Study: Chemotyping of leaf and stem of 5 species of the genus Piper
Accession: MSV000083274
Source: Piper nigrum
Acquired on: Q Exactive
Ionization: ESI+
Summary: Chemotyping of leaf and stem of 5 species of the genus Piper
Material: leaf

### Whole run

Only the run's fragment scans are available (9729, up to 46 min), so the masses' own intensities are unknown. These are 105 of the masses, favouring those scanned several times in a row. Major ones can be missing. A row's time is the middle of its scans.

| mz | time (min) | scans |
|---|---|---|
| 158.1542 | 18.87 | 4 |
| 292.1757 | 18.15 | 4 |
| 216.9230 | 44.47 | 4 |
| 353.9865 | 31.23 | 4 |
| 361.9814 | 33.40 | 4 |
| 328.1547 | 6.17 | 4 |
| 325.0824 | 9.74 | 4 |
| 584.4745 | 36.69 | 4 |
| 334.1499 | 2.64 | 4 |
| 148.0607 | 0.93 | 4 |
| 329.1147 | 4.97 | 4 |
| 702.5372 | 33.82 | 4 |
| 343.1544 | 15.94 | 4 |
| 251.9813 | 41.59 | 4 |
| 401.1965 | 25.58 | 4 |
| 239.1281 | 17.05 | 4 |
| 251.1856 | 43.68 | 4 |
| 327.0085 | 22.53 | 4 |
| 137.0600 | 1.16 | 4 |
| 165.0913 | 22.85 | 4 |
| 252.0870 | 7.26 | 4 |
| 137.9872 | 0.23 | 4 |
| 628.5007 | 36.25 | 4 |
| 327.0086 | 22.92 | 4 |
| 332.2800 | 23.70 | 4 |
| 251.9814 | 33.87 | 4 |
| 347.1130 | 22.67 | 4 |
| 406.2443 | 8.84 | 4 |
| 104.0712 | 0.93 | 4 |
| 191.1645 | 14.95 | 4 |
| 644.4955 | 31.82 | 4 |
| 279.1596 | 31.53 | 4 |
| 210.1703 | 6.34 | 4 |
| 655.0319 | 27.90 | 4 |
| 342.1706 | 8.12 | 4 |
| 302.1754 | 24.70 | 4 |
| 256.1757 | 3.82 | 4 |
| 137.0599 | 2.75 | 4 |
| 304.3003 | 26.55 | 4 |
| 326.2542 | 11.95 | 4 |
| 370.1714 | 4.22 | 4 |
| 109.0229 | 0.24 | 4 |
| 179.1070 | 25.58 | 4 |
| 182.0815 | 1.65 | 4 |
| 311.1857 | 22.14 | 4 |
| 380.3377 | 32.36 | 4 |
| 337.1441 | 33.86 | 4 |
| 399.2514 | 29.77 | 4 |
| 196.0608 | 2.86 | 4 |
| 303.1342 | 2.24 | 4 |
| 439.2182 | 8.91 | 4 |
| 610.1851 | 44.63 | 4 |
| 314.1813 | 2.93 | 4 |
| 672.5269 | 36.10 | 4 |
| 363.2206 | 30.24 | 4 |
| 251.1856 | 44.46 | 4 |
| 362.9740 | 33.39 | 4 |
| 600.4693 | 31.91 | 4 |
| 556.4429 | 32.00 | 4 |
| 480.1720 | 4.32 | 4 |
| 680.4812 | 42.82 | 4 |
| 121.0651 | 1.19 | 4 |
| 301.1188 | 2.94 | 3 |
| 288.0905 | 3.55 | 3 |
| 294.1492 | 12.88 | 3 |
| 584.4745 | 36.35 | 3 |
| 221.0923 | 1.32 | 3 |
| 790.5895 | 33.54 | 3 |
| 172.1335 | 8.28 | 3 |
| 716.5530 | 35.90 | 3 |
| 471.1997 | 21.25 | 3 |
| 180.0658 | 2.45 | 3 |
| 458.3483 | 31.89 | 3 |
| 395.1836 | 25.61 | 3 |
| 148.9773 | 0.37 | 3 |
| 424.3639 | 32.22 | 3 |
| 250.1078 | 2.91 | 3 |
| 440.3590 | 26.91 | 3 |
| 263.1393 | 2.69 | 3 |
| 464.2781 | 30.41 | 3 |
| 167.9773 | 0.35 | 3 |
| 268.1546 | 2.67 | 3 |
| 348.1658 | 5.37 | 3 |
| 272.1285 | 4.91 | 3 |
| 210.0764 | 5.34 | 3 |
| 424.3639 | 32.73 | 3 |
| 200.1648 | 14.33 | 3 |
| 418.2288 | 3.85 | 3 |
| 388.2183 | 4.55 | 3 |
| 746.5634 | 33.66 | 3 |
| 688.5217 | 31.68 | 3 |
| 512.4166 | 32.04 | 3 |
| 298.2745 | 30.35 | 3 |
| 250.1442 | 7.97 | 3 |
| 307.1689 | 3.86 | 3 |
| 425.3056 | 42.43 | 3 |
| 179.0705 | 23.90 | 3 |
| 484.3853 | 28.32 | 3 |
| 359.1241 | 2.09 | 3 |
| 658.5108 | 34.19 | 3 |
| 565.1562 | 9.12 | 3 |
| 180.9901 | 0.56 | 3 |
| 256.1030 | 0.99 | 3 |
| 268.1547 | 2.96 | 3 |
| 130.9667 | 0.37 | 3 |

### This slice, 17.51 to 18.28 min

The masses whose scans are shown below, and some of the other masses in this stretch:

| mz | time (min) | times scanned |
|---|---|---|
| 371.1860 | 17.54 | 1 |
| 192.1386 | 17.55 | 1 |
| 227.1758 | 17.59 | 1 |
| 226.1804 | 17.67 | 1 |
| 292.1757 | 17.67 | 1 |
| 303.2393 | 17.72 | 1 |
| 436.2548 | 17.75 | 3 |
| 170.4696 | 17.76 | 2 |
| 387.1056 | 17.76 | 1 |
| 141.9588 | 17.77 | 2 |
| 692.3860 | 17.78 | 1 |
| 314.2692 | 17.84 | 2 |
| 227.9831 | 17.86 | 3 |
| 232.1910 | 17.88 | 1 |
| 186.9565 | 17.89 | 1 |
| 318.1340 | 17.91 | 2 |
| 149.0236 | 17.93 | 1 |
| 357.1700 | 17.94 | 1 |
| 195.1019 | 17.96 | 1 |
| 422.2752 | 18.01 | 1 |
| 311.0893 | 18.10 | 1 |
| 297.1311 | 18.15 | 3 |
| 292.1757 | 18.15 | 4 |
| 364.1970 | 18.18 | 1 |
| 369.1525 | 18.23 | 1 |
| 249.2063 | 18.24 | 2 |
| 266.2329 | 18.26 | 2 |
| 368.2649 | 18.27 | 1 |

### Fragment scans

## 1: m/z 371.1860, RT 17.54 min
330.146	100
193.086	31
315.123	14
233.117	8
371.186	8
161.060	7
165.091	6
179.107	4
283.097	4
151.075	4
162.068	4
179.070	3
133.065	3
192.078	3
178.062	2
The ion is C22H27O5+.
Annotated peaks: 161.060 = C10H9O2+; 165.091 = C10H13O2+; 179.107 = C11H15O2+ loss of C11H12O3; 193.086 = C11H13O3+ loss of C11H14O2; 233.117 = C14H17O3+ loss of C8H10O2; 315.123 = C18H19O5+ loss of C4H8; 330.146 = C19H22O5+•; 371.186 = precursor

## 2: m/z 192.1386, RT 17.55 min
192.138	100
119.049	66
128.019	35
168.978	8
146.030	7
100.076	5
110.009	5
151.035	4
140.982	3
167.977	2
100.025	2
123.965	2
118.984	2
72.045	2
The ion is C12H18NO+. Likely class: Benzene and substituted derivatives.
Annotated peaks: 100.076 = C5H10NO+ loss of C7H8; 119.049 = C8H7O+ loss of C4H11N; 192.138 = precursor

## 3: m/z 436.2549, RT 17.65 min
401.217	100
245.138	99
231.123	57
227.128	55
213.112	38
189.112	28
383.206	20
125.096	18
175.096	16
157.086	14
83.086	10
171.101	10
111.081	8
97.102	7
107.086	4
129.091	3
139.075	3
Tentative composition C20H38NO9+.
Annotated peaks: 83.086 = C6H11+; 97.102 = C7H13+; 111.081 = C7H11O+; 125.096 = C8H13O+; 157.086 = C8H13O3+; 171.101 = C9H15O3+; 175.096 = C8H15O4+; 189.112 = C9H17O4+; 213.112 = C11H17O4+; 227.128 = C12H19O4+; 231.123 = C11H19O5+; 245.138 = C12H21O5+ loss of C8H17NO4; 383.206 = C20H31O7+ loss of 2 H2O + NH3; 401.217 = C20H33O8+ loss of H2O + NH3

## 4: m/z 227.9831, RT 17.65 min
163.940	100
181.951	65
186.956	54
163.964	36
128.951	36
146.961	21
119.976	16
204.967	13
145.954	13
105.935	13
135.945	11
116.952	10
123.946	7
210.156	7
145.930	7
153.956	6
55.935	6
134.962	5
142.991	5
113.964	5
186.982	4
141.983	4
Reads as inorganic or metal-containing ion.

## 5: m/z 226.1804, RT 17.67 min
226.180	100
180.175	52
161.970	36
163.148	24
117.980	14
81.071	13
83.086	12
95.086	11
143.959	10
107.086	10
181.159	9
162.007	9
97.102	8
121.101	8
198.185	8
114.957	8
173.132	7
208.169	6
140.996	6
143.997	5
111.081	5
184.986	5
The ion is C13H24NO2+.
Possible structures (probability): 9% 13-amino-13-oxotridecanoic acid, NC(=O)CCCCCCCCCCCC(=O)O as [M+H-H2O]+ (in silico); 5% azacyclotetradecane-2,14-dione, O=C1CCCCCCCCCCCC(=O)N1 as [M+H]+; 86% other
Annotated peaks: 81.071 = C6H9+ loss of C7H15NO2; 83.086 = C6H11+ loss of C7H13NO2; 95.086 = C7H11+ loss of C6H13NO2; 97.102 = C7H13+ loss of C6H11NO2; 107.086 = C8H11+ loss of C5H13NO2; 111.081 = C7H11O+ loss of C6H13NO; 121.101 = C9H13+ loss of C4H11NO2; 163.148 = C12H19+ loss of CH5NO2; 173.132 = C13H17+ loss of 2 H2O + NH3; 180.175 = C12H22N+ loss of CH2O2; 181.159 = C12H21O+ loss of CH3NO; 198.185 = C12H24NO+ loss of CO; 208.169 = C13H22NO+ loss of H2O; 226.180 = precursor

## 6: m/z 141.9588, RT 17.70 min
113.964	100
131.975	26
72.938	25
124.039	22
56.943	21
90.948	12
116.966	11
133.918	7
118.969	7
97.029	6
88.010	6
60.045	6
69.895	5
Reads as inorganic or metal-containing ion.

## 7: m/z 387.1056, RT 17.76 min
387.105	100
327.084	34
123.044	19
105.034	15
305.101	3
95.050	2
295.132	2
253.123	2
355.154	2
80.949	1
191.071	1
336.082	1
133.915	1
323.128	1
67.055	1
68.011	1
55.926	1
C18H20NaO8+; most likely C18H20O8 as [M+Na]+. No structure assigned. Likely class: Benzene and substituted derivatives.
Possible structures for C18H20O8 [M+Na]+ (probability): 14% CC(=O)OC1C=CC(O)C(O)(COC(=O)c2ccccc2)C1OC(C)=O; 7% CC(=O)OC1C=CC(OC(C)=O)C(O)(COC(=O)c2ccccc2)C1O; 3% CC(=O)OC1C=CC(O)C(OC(C)=O)C1(O)COC(=O)c1ccccc1 (in silico); 76% other
Annotated peaks: 95.050 = C6H7O+; 105.034 = C7H5O+; 123.044 = C7H7O2+; 305.101 = C14H18NaO6+ loss of C4H2O2; 327.084 = C16H16NaO6+ loss of C2H4O2; 387.105 = precursor

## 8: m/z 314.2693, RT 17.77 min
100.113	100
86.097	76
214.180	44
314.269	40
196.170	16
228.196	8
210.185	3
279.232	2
The ion is C18H36NO3+.
Annotated peaks: 86.097 = C5H12N+; 100.113 = C6H14N+; 196.170 = C12H22NO+ loss of C6H14O2; 214.180 = C12H24NO2+ loss of C6H12O; 228.196 = C13H26NO2+ loss of C5H10O; 314.269 = precursor

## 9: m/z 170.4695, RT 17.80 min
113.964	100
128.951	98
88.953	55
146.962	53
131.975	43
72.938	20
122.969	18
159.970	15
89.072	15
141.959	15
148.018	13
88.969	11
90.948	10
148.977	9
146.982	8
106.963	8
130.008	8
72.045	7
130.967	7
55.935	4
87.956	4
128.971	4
Reads as inorganic or metal-containing ion.

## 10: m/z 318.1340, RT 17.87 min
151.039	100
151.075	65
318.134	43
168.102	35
C17H20NO5+; most likely C17H19NO5 as [M+H]+. No structure assigned. Likely class: Phenols.
Annotated peaks: 151.039 = C8H7O3+ loss of C9H13NO2; 151.075 = C9H11O2+ loss of C8H9NO3; 168.102 = C9H14NO2+ loss of C8H6O3; 318.134 = precursor

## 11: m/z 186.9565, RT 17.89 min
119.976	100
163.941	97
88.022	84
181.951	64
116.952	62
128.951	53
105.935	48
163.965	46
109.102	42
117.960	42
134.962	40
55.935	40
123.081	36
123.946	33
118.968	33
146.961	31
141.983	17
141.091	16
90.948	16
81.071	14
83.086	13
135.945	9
Reads as inorganic or metal-containing ion.

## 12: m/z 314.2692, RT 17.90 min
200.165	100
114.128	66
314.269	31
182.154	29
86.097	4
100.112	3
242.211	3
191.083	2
The ion is C18H36NO3+.
Annotated peaks: 114.128 = C7H16N+; 182.154 = C11H20NO+ loss of C7H16O2; 200.165 = C11H22NO2+ loss of C7H14O; 314.269 = precursor

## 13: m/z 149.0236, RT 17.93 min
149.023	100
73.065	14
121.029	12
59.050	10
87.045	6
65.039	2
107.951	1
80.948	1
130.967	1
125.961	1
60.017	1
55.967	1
The ion is C8H5O3+. Possibly formed in the source.

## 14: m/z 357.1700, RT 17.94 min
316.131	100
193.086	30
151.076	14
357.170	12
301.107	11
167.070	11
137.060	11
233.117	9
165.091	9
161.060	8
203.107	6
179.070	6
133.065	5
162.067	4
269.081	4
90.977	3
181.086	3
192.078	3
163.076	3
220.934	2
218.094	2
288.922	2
The ion is C21H25O5+.
Annotated peaks: 133.065 = C9H9O+; 137.060 = C8H9O2+; 151.076 = C9H11O2+; 161.060 = C10H9O2+ loss of C11H16O3; 165.091 = C10H13O2+ loss of C11H12O3; 167.070 = C9H11O3+ loss of C12H14O2; 179.070 = C10H11O3+ loss of C11H14O2; 193.086 = C11H13O3+ loss of C10H12O2; 203.107 = C13H15O2+ loss of C8H10O3; 233.117 = C14H17O3+ loss of C7H8O2; 301.107 = C17H17O5+ loss of C4H8; 316.131 = C18H20O5+•; 357.170 = precursor

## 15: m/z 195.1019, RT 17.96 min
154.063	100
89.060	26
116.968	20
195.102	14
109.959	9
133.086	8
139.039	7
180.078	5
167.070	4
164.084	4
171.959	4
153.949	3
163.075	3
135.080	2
The ion is C11H15O3+. Likely class: Phenols.
Annotated peaks: 139.039 = C7H7O3+ loss of C4H8; 154.063 = C8H10O3+•; 167.070 = C9H11O3+ loss of C2H4; 195.102 = precursor

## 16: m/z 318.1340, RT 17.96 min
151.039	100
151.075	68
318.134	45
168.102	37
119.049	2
C17H20NO5+; most likely C17H19NO5 as [M+H]+. No structure assigned. Likely class: Phenols.
Annotated peaks: 151.039 = C8H7O3+ loss of C9H13NO2; 151.075 = C9H11O2+ loss of C8H9NO3; 168.102 = C9H14NO2+ loss of C8H6O3; 318.134 = precursor

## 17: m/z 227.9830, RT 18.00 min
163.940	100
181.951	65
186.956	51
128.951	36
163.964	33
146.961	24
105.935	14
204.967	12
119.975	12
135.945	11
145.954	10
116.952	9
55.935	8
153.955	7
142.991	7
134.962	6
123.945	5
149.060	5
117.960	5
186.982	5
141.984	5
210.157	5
Reads as inorganic or metal-containing ion.

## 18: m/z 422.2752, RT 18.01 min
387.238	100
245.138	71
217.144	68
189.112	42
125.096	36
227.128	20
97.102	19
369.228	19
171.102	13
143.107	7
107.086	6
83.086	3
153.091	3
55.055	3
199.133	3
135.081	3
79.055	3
Tentative composition C20H40NO8+.
Annotated peaks: 97.102 = C7H13+; 107.086 = C8H11+; 125.096 = C8H13O+; 143.107 = C8H15O2+; 171.102 = C9H15O3+; 189.112 = C9H17O4+; 217.144 = C11H21O4+; 227.128 = C12H19O4+; 245.138 = C12H21O5+ loss of C8H19NO3; 369.228 = C20H33O6+ loss of 2 H2O + NH3; 387.238 = C20H35O7+ loss of H2O + NH3

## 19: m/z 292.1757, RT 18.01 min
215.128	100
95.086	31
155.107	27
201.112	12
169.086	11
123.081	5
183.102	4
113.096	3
C13H26NO6+; most likely C13H22O6 as [M+NH4]+. No structure assigned. Likely class: Carboxylic acids and derivatives.
Possible structures for C13H22O6 [M+NH4]+ (probability): 6% 2,2-bis(acetyloxymethyl)pentyl acetate, CCCC(COC(C)=O)(COC(C)=O)COC(C)=O; 4% CCCCC(OC(C)=O)C(COC(C)=O)OC(C)=O (in silico); 3% 4,7-diacetyloxyheptyl acetate, CC(=O)OCCCC(CCCOC(C)=O)OC(C)=O; 87% other
Annotated peaks: 95.086 = C7H11+ loss of C6H15NO6; 123.081 = C8H11O+; 155.107 = C9H15O2+ loss of C4H11NO4; 183.102 = C10H15O3+; 201.112 = C10H17O4+ loss of C3H9NO2; 215.128 = C11H19O4+ loss of C2H7NO2

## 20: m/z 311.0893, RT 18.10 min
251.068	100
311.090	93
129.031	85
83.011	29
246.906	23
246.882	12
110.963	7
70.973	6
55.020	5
Tentative composition C16H16NaO5+.
Possible structures for C16H16O5 [M+Na]+ (probability): 12% CC(=O)OC(C)(C)C1Cc2c(ccc3ccc(=O)oc23)O1; 88% other
Annotated peaks: 83.011 = C2H4NaO2+; 129.031 = C7H6NaO+ loss of C9H10O4; 251.068 = C14H12NaO3+ loss of C2H4O2; 311.090 = precursor

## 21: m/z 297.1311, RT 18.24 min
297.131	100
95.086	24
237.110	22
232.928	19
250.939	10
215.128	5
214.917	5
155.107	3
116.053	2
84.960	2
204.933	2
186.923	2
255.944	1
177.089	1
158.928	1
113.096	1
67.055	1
This mass peaks at the same time as that of scan 19, and together they fit one molecule, C13H22O6, as [M+NH4]+ there and [M+Na]+ here. The ion is then C13H22NaO6+.
Possible structures for C13H22O6 [M+Na]+ (probability): 14% 2,2-bis(acetyloxymethyl)pentyl acetate, CCCC(COC(C)=O)(COC(C)=O)COC(C)=O; 6% 4,7-diacetyloxyheptyl acetate, CC(=O)OCCCC(CCCOC(C)=O)OC(C)=O; 6% (3,5-diacetyloxy-2,4-dimethylpentyl) acetate, CC(=O)OCC(C)C(OC(C)=O)C(C)COC(C)=O; 6% CCCCC(OC(C)=O)C(COC(C)=O)OC(C)=O (in silico); 68% other
Annotated peaks: 95.086 = C7H11+; 155.107 = C9H15O2+ loss of C4H7NaO4; 177.089 = C9H14NaO2+ loss of C4H8O4; 215.128 = C11H19O4+ loss of C2H3NaO2; 237.110 = C11H18NaO4+ loss of C2H4O2; 297.131 = precursor

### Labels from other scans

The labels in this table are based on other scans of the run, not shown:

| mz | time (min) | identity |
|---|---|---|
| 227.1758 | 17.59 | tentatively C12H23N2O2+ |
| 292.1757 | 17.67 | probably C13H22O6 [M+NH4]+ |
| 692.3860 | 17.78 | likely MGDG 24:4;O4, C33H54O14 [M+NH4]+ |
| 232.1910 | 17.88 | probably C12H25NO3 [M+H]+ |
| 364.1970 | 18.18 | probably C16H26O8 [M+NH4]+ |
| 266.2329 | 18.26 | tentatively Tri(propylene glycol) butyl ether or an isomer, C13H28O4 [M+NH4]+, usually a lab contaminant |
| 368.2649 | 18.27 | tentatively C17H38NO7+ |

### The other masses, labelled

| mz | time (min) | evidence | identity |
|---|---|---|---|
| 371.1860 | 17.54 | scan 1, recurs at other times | C22H27O5+ (perhaps background, or a peak's tail) |
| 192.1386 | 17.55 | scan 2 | C12H18NO+ |
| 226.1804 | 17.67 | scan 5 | C13H24NO2+ |
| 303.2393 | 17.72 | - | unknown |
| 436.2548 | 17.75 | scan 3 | tentatively C20H38NO9+ |
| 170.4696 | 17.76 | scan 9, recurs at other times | probably an inorganic or metal-containing ion (perhaps background, or a peak's tail) |
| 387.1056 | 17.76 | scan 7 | probably C18H20O8 [M+Na]+ |
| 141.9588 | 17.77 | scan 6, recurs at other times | probably an inorganic or metal-containing ion (perhaps background, or a peak's tail) |
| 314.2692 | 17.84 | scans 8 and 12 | C18H36NO3+ |
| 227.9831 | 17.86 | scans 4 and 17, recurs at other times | probably an inorganic or metal-containing ion (perhaps background, or a peak's tail) |
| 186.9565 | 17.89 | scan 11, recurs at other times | probably an inorganic or metal-containing ion (perhaps background, or a peak's tail) |
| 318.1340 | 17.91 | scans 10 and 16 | probably C17H19NO5 [M+H]+ |
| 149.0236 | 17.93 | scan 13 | probably C8H5O3+ |
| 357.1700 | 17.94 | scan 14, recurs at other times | C21H25O5+ (perhaps background, or a peak's tail) |
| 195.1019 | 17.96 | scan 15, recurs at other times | C11H15O3+ (perhaps background, or a peak's tail) |
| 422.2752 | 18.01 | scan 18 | tentatively C20H40NO8+ |
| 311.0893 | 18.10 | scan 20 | tentatively C16H16NaO5+ |
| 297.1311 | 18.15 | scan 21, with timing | probably [M+Na]+ of the molecule that gives 292.1757 (C13H22O6) |
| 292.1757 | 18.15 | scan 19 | probably C13H22O6 [M+NH4]+ |
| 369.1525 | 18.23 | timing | probably [M+Na]+ of the molecule that gives 364.1970 (C16H26O8) |
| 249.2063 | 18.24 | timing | probably [M+H]+ of the molecule that gives 266.2329 (tentatively Tri(propylene glycol) butyl ether or an isomer), usually a lab contaminant |

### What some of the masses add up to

- At 18.15 min, 2 masses probably come from one molecule, C13H22O6: 292.1757 [M+NH4]+ and 297.1311 [M+Na]+.
- At 18.18 min, 2 masses probably come from one molecule, C16H26O8: 364.1970 [M+NH4]+ and 369.1525 [M+Na]+.
- At 18.26 min, 2 masses probably come from one molecule, tentatively Tri(propylene glycol) butyl ether or an isomer (C13H28O4), usually a lab contaminant: 266.2329 [M+NH4]+ and 249.2063 [M+H]+.